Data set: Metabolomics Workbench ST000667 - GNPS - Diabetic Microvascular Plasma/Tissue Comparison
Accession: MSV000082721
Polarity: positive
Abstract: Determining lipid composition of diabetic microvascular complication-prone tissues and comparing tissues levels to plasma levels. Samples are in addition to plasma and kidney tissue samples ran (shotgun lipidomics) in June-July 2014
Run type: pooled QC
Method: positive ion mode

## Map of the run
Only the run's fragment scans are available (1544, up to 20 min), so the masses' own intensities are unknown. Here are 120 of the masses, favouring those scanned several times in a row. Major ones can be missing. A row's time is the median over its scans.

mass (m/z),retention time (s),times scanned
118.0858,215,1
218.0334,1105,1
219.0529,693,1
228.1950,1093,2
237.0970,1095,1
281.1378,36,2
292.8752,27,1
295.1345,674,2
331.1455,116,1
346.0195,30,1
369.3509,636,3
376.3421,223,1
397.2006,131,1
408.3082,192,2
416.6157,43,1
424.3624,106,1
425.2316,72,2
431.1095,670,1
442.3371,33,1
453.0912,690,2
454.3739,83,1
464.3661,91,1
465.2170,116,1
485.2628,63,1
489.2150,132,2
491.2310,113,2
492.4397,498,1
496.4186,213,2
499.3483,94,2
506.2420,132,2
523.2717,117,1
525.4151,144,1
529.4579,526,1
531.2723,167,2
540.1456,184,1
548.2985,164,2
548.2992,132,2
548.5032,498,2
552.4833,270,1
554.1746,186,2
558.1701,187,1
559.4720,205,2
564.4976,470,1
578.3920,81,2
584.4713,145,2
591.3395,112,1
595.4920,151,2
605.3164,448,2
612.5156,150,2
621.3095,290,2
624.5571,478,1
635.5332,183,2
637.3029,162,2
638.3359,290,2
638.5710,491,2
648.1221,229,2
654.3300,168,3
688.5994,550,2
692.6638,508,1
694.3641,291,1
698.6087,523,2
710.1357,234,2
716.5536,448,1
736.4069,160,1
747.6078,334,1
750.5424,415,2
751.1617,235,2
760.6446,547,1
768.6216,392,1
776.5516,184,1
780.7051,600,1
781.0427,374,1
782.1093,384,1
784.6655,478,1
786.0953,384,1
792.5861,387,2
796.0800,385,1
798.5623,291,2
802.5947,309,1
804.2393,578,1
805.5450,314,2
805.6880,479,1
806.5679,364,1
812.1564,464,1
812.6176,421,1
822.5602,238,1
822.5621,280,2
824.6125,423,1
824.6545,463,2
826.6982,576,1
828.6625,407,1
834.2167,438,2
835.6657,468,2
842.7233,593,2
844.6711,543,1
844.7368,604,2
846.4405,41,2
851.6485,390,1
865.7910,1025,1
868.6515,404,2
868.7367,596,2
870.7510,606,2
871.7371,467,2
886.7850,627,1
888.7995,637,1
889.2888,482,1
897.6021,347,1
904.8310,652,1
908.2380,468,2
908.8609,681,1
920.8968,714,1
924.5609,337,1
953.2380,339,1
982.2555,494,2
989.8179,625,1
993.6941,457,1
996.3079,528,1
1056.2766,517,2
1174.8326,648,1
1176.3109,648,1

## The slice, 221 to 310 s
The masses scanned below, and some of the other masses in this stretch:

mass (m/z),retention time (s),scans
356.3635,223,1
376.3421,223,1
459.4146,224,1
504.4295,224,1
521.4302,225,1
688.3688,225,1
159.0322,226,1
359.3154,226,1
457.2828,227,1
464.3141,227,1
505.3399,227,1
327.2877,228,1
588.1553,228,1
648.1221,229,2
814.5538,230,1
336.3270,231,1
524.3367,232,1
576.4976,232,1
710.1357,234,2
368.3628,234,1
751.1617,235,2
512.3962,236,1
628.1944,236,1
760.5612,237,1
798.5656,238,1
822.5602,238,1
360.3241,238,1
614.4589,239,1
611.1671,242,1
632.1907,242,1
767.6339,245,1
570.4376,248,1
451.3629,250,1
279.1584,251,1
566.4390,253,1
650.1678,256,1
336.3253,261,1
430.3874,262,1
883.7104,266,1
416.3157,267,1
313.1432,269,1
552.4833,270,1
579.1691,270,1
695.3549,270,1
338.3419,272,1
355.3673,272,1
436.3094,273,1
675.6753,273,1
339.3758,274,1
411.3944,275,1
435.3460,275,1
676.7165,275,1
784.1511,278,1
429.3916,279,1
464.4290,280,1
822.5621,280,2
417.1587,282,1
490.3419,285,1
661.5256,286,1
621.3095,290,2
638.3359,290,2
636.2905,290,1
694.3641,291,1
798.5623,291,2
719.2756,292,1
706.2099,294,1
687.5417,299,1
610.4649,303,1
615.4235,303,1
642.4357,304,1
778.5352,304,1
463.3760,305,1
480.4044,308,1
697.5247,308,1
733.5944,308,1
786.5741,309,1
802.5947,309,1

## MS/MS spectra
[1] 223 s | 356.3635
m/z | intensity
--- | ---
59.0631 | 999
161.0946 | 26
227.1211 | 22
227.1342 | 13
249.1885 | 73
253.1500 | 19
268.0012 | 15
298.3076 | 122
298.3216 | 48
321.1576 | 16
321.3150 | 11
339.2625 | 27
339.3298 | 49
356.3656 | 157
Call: Ion formula probably C21H46N3O+. Another ion of the same compound would help confirm this. Some main peaks are unassigned, so the spectrum may be mixed.

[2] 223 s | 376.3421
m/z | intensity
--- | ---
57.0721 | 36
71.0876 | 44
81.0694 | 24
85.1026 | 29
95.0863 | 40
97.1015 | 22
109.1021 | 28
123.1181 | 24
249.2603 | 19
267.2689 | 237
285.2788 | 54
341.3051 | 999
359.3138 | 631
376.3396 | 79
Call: C21H46NO4+; most likely C21H42O4 as [M+NH4]+. No structure assigned. (p = 1.00).
Peak formulas, by exact mass:
267.2689 C18H35O+
285.2788 C18H37O2+
341.3051 C21H41O3+
376.3396 C21H46NO4+ precursor

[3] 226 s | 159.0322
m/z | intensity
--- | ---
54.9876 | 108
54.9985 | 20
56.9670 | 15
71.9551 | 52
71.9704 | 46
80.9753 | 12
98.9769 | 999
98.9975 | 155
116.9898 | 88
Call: Reads as inorganic or metal-containing ion. (p = 0.80)

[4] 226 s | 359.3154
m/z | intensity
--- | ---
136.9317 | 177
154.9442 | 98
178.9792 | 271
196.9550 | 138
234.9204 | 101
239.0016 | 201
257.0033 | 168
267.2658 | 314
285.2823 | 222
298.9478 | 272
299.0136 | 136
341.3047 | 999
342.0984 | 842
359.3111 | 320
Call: Comes out with scan 2, and together they fit one molecule, C21H42O4, as [M+NH4]+ there and [M+H]+ here. Tentatively the lipid MG 18:0 (C21H42O4, [M+H]+). Some main peaks are unassigned, so the spectrum may be mixed.

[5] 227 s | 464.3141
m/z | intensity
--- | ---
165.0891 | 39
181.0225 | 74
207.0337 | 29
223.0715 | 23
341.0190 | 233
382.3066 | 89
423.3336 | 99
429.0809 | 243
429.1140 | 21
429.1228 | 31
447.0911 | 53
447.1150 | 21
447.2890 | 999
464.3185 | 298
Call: Losses from the precursor: NH3 to 447.2890. Ranked ion formulas (unconfirmed): C22H46N3O5S+ 0.12. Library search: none.

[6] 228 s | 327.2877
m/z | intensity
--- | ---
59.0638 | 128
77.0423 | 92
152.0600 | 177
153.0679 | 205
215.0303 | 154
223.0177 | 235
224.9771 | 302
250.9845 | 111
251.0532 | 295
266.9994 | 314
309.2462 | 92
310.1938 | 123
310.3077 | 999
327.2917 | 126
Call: Ion formula probably C20H39O3+. This spectrum alone may not be enough to confirm it.

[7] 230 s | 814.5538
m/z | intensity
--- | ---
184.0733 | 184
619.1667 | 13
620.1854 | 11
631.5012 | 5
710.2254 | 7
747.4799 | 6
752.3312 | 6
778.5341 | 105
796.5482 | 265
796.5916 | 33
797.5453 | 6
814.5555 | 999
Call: Losses from the precursor: H2O to 796.5482, 2 H2O to 778.5341. No formula scored well. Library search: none.

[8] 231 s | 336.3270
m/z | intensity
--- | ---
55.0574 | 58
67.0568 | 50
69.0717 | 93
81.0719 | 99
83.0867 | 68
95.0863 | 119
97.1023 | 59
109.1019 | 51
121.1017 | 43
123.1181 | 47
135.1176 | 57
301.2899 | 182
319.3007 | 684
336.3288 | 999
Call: The ion is C22H42NO+. (p = 0.98).
Peak formulas, by exact mass:
83.0867 C6H11+
95.0863 C7H11+
97.1023 C7H13+
109.1019 C8H13+
121.1017 C9H13+
123.1181 C9H15+
135.1176 C10H15+
301.2899 C22H37+
319.3007 C22H39O+
336.3288 C22H42NO+ precursor

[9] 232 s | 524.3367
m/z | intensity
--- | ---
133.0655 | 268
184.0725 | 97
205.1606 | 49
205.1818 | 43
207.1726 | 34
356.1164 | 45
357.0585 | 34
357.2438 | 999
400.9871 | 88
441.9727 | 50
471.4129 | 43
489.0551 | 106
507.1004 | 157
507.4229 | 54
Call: Ranked ion formulas (unconfirmed): C32H46NO5+ 0.21. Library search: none.

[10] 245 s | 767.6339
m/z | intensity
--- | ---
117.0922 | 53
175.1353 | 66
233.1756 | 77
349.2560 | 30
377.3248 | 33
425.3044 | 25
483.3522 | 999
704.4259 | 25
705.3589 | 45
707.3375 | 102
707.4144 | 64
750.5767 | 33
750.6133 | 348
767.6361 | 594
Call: Losses from the precursor: NH3 to 750.6133. Fragments with one fitting formula: 117.0922 C6H13O2+. No formula scored well. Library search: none.

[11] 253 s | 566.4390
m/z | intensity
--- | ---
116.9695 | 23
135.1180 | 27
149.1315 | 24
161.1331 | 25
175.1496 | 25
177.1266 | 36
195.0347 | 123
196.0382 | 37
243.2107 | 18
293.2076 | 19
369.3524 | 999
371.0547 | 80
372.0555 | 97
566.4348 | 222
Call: C33H60NO6+; most likely C33H56O6 as [M+NH4]+. No structure assigned. (p = 0.73).
Structure candidates for C33H56O6 [M+NH4]+, most likely first:
cholesteryl galactoside, CC(C)CCCC(C)C1CCC2C3CC=C4CC(OC5OC(CO)C(O)C(O)C5O)CCC4(C)C3CCC12C (48%)
none of these (52%)
Peak formulas, by exact mass:
369.3524 C27H45+

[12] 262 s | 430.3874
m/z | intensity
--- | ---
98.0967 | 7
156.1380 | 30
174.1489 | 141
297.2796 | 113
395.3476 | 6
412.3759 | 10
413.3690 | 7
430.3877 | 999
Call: C25H52NO4+; most likely C25H51NO4 as [M+H]+. No structure assigned. (p = 0.98). Class: Fatty Acyls.
Structure candidates for C25H51NO4 [M+H]+, most likely first:
CCCCCCCCCCCCCCCC(=O)OC(C)CN(CC(C)O)CC(C)O (in silico) (17%)
none of these (83%)
Peak formulas, by exact mass:
98.0967 C6H12N+
156.1380 C9H18NO+
174.1489 C9H20NO2+
297.2796 C19H37O2+
430.3877 C25H52NO4+ precursor

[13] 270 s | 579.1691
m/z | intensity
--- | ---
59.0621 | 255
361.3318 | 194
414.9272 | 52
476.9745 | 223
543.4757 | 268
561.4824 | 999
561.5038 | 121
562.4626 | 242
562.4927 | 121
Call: Ion formula probably C27H31O14+. Some main peaks are unassigned, so the spectrum may be mixed.

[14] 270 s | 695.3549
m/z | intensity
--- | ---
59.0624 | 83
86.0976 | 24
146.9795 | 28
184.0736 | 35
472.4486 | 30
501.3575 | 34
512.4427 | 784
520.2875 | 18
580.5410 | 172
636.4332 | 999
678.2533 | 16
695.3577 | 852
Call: Ion formula probably C35H57N2O8P2+. Another ion of the same compound would help confirm this.

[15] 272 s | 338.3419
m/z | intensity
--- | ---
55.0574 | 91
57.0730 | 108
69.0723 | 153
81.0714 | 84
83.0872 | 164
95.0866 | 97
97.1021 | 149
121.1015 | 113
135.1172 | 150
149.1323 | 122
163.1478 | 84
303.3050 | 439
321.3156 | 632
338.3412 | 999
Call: Tentatively the lipid FA 22:1 amide (C22H43NO, [M+H]+). (p = 0.51).
Peak formulas, by exact mass:
95.0866 C7H11+
97.1021 C7H13+
121.1015 C9H13+
135.1172 C10H15+
149.1323 C11H17+
163.1478 C12H19+
303.3050 C22H39+
321.3156 C22H41O+
338.3412 C22H44NO+ precursor

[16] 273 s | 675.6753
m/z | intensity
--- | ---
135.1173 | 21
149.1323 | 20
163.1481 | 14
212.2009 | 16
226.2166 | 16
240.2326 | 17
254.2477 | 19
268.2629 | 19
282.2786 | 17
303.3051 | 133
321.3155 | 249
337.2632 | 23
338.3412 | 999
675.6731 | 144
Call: Elutes with scan 15, and the two masses fit one molecule, C22H43NO, as [M+H]+ there and [2M+H]+ here. The ion is then C44H87N2O2+.
Peak formulas, by exact mass:
303.3051 C22H39+
321.3155 C22H41O+
338.3412 C22H44NO+
675.6731 C44H87N2O2+ precursor

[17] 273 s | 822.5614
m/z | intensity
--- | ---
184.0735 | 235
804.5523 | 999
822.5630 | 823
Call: C46H81NO9P+; most likely C46H80NO9P as [M+H]+. No structure assigned. (p = 0.95).
Peak formulas, by exact mass:
184.0735 C5H15NO4P+
804.5523 C46H79NO8P+
822.5630 C46H81NO9P+ precursor

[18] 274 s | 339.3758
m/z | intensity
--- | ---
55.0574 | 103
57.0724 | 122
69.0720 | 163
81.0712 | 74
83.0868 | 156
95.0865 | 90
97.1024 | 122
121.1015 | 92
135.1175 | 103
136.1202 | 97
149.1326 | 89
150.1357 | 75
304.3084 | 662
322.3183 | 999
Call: Fragments with one fitting formula: 135.1175 C10H15+, 121.1015 C9H13+, 97.1024 C7H13+, 95.0865 C7H11+, 83.0868 C6H11+, 81.0712 C6H9+. No formula scored well. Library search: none.

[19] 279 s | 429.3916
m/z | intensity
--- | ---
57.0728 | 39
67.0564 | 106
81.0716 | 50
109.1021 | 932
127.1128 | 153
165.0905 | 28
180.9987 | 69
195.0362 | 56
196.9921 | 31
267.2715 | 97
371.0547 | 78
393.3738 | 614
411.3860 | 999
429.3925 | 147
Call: C26H53O4+; most likely C26H52O4 as [M+H]+. No structure assigned. (p = 0.99).
Peak formulas, by exact mass:
109.1021 C8H13+
127.1128 C8H15O+
393.3738 C26H49O2+
411.3860 C26H51O3+
429.3925 C26H53O4+ precursor

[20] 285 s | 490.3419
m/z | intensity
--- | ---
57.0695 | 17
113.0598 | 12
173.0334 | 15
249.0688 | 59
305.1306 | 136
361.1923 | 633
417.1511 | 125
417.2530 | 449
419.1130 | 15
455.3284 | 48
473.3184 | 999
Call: Ion formula probably C29H49NO3P+. (p = 0.78). Class: Benzene and substituted derivatives.
Peak formulas, by exact mass:
249.0688 C13H14O3P+
305.1306 C17H22O3P+
361.1923 C21H30O3P+
473.3184 C29H46O3P+

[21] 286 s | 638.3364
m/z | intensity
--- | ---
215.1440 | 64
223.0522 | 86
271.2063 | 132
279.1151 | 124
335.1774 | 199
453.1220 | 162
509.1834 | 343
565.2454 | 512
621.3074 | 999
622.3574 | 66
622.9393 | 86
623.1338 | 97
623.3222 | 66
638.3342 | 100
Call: Ion formula probably C33H54NO7P2+. (p = 0.59).
Structure candidates for C33H50O7P2 [M+NH4]+, most likely first:
CC(C)(C)c1ccc(OP2OCC3(CO2)COP(=O)(Oc2ccc(C(C)(C)C)cc2C(C)(C)C)OC3)c(C(C)(C)C)c1 (39%)
none of these (61%)
Peak formulas, by exact mass:
215.1440 C15H19O+
223.0522 C11H12O3P+
271.2063 C19H27O+
279.1151 C15H20O3P+
453.1220 C21H27O7P2+
509.1834 C25H35O7P2+
565.2454 C29H43O7P2+
638.3342 C33H54NO7P2+ precursor

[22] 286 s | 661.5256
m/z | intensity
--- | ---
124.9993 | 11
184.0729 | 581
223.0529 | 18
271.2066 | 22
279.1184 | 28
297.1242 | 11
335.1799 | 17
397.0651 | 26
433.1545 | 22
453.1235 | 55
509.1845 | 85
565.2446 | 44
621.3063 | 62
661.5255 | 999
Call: SM 31:1;O2, C36H73N2O6P, [M+H]+; sphingomyelin by its class-specific fragments.
Peak formulas, by exact mass:
184.0729 C5H15NO4P+
661.5255 C36H74N2O6P+ precursor

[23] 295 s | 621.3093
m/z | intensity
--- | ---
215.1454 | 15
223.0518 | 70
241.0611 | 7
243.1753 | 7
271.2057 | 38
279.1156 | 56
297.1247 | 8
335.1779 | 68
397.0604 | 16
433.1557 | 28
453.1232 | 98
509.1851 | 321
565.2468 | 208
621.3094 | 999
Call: C33H51O7P2+; most likely C33H50O7P2 as [M+H]+. No structure assigned. (p = 0.94).
Peak formulas, by exact mass:
223.0518 C11H12O3P+
271.2057 C19H27O+
397.0604 C17H19O7P2+
433.1557 C19H31O7P2+
453.1232 C21H27O7P2+
509.1851 C25H35O7P2+
565.2468 C29H43O7P2+
621.3094 C33H51O7P2+ precursor

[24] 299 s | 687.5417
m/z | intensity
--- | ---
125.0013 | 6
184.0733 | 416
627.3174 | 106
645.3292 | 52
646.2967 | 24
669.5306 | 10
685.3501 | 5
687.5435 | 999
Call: Fragments are those of a sphingomyelin. Mass fits SM 33:2;O2, C38H75N2O6P, as [M+H]+.
Peak formulas, by exact mass:
184.0733 C5H15NO4P+
687.5435 C38H76N2O6P+ precursor

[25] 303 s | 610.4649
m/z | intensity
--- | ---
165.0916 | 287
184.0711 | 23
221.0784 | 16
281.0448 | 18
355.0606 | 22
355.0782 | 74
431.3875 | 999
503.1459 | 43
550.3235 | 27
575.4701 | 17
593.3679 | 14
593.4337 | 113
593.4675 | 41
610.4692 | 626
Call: Tentatively Cc1c(C)c2c(c(C)c1OC1OC(CO)C(O)C(O)C1O)CCC(C)(CCCC(C)CCCC(C)CCCC(C)C)O2 or a related isomer (C35H60O7, [M+NH4]+). (p = 0.67).
Peak formulas, by exact mass:
165.0916 C10H13O2+
431.3875 C29H51O2+
610.4692 C35H64NO7+ precursor

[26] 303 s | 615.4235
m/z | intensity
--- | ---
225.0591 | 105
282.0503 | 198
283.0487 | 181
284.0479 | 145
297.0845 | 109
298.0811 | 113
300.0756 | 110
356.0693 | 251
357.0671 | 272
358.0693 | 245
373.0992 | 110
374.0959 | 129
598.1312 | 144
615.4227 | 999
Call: Appears at about the same time as scan 25, and together they fit one molecule, C35H60O7, as [M+NH4]+ there and [M+Na]+ here. That would make the ion C35H60NaO7+.

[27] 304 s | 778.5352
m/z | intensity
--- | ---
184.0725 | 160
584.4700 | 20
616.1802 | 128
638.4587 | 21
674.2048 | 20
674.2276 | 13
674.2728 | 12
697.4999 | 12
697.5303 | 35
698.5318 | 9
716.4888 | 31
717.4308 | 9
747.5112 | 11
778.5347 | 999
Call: phosphatidylcholine; PC 36:6; C44H76NO8P; [M+H]+. Sum composition; the individual chains are not resolved.
Peak formulas, by exact mass:
638.4587 C36H65NO6P+
697.4999 C43H70O5P+
778.5347 C44H77NO8P+ precursor

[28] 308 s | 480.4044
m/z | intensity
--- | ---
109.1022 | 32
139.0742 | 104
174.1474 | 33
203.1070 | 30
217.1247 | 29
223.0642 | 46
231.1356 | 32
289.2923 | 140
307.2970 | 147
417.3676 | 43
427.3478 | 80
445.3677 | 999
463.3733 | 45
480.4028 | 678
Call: Ion formula probably C29H54NO4+. This scan alone may not settle the call. (p = 0.72).
Structure candidates for C29H50O4 [M+NH4]+, most likely first:
Alpha-Tocospiro A, CC(=O)C1(O)C(C)=C(C)C(=O)C12CCC(C)(CCCC(C)CCCC(C)CCCC(C)C)O2 (7%)
CC(=O)C12OC(C)(CCCC(C)CCCC(C)CCCC(C)C)CCC1(O)C(=O)C(C)=C2C (5%)
none of these (88%)
Peak formulas, by exact mass:
445.3677 C29H49O3+
480.4028 C29H54NO4+ precursor

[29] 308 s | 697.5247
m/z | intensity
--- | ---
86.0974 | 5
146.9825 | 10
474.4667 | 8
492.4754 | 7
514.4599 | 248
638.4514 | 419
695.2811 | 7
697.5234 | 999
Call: Lipid SM 32:1;O2 (C37H75N2O6P, [M+Na]+); chains and positions are not fixed. (p = 0.96).
Peak formulas, by exact mass:
638.4514 C34H66NNaO6P+
697.5234 C37H75N2NaO6P+ precursor

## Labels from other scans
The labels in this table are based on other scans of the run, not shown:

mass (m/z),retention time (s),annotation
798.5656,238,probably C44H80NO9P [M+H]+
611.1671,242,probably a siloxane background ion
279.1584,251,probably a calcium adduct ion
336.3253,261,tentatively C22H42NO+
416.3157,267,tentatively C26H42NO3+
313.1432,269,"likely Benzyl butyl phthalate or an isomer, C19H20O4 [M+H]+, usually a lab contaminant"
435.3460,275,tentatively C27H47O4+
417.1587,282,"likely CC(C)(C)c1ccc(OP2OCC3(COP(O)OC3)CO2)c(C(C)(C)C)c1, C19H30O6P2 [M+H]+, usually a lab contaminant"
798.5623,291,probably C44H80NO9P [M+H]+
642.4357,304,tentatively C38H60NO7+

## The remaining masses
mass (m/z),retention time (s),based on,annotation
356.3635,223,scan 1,tentatively C21H46N3O+ (the spectrum may be mixed)
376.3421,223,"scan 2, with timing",probably [M+NH4]+ of the molecule that gives 359.3154 (tentatively MG 18:0)
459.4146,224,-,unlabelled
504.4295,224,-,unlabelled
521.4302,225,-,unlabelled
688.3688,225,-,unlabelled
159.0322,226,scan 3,probably an inorganic or metal-containing ion
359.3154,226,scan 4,"tentatively MG 18:0, C21H42O4 [M+H]+ (the spectrum may be mixed)"
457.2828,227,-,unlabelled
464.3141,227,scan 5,unlabelled
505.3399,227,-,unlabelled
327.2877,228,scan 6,tentatively C20H39O3+
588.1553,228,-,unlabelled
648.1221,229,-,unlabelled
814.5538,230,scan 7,unlabelled
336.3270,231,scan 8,C22H42NO+
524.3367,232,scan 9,unlabelled
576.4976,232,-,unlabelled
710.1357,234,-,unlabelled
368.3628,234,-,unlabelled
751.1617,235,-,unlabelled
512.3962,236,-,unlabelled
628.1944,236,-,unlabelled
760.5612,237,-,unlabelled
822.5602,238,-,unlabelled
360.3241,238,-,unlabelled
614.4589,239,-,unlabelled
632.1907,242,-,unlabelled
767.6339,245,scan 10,unlabelled
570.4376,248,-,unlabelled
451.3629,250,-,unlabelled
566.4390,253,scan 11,probably C33H56O6 [M+NH4]+
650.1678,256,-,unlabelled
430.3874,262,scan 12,probably C25H51NO4 [M+H]+
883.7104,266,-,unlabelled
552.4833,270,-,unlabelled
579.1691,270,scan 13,tentatively C27H31O14+ (the spectrum may be mixed)
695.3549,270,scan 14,tentatively C35H57N2O8P2+
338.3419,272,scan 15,"tentatively FA 22:1 amide, C22H43NO [M+H]+, usually a lab contaminant"
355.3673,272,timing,"probably [M+NH4]+ of the molecule that gives 338.3419 (tentatively FA 22:1 amide), usually a lab contaminant"
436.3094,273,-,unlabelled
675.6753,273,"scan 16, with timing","probably [2M+H]+ of the molecule that gives 338.3419 (tentatively FA 22:1 amide), usually a lab contaminant"
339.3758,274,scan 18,unlabelled
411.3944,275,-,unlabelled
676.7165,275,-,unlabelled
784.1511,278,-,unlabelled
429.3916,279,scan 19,probably C26H52O4 [M+H]+
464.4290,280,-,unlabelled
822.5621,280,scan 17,probably C46H80NO9P [M+H]+
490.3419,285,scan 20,tentatively C29H49NO3P+
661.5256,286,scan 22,"SM 31:1;O2, C36H73N2O6P [M+H]+"
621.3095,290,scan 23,probably C33H50O7P2 [M+H]+
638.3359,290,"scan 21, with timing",probably [M+NH4]+ of the molecule that gives 621.3095 (C33H50O7P2)
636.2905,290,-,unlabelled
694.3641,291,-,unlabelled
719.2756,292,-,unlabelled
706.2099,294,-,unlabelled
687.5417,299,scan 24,"SM 33:2;O2, C38H75N2O6P [M+H]+"
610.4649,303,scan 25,"tentatively Cc1c(C)c2c(c(C)c1OC1OC(CO)C(O)C(O)C1O)CCC(C)(CCCC(C)CCCC(C)CCCC(C)C)O2 or an isomer, C35H60O7 [M+NH4]+"
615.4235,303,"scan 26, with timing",probably [M+Na]+ of the molecule that gives 610.4649 (C35H60O7)
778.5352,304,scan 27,"PC 36:6, C44H76NO8P [M+H]+"
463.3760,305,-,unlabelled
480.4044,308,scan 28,tentatively C29H54NO4+
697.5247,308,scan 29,"SM 32:1;O2, C37H75N2O6P [M+Na]+"
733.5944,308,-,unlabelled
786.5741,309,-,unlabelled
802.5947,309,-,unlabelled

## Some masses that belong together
- At 226 s, 2 masses probably come from one molecule, tentatively MG 18:0 (C21H42O4): 359.3154 [M+H]+ and 376.3421 [M+NH4]+.
- At 272 s, 3 masses probably come from one molecule, tentatively FA 22:1 amide (C22H43NO), usually a lab contaminant: 338.3419 [M+H]+, 355.3673 [M+NH4]+ and 675.6753 [2M+H]+.
- At 290 s, 2 masses probably come from one molecule, C33H50O7P2: 621.3095 [M+H]+ and 638.3359 [M+NH4]+.
- At 303 s, 2 masses probably come from one molecule, tentatively Cc1c(C)c2c(c(C)c1OC1OC(CO)C(O)C(O)C1O)CCC(C)(CCCC(C)CCCC(C)CCCC(C)C)O2 or an isomer (C35H60O7): 610.4649 [M+NH4]+ and 615.4235 [M+Na]+.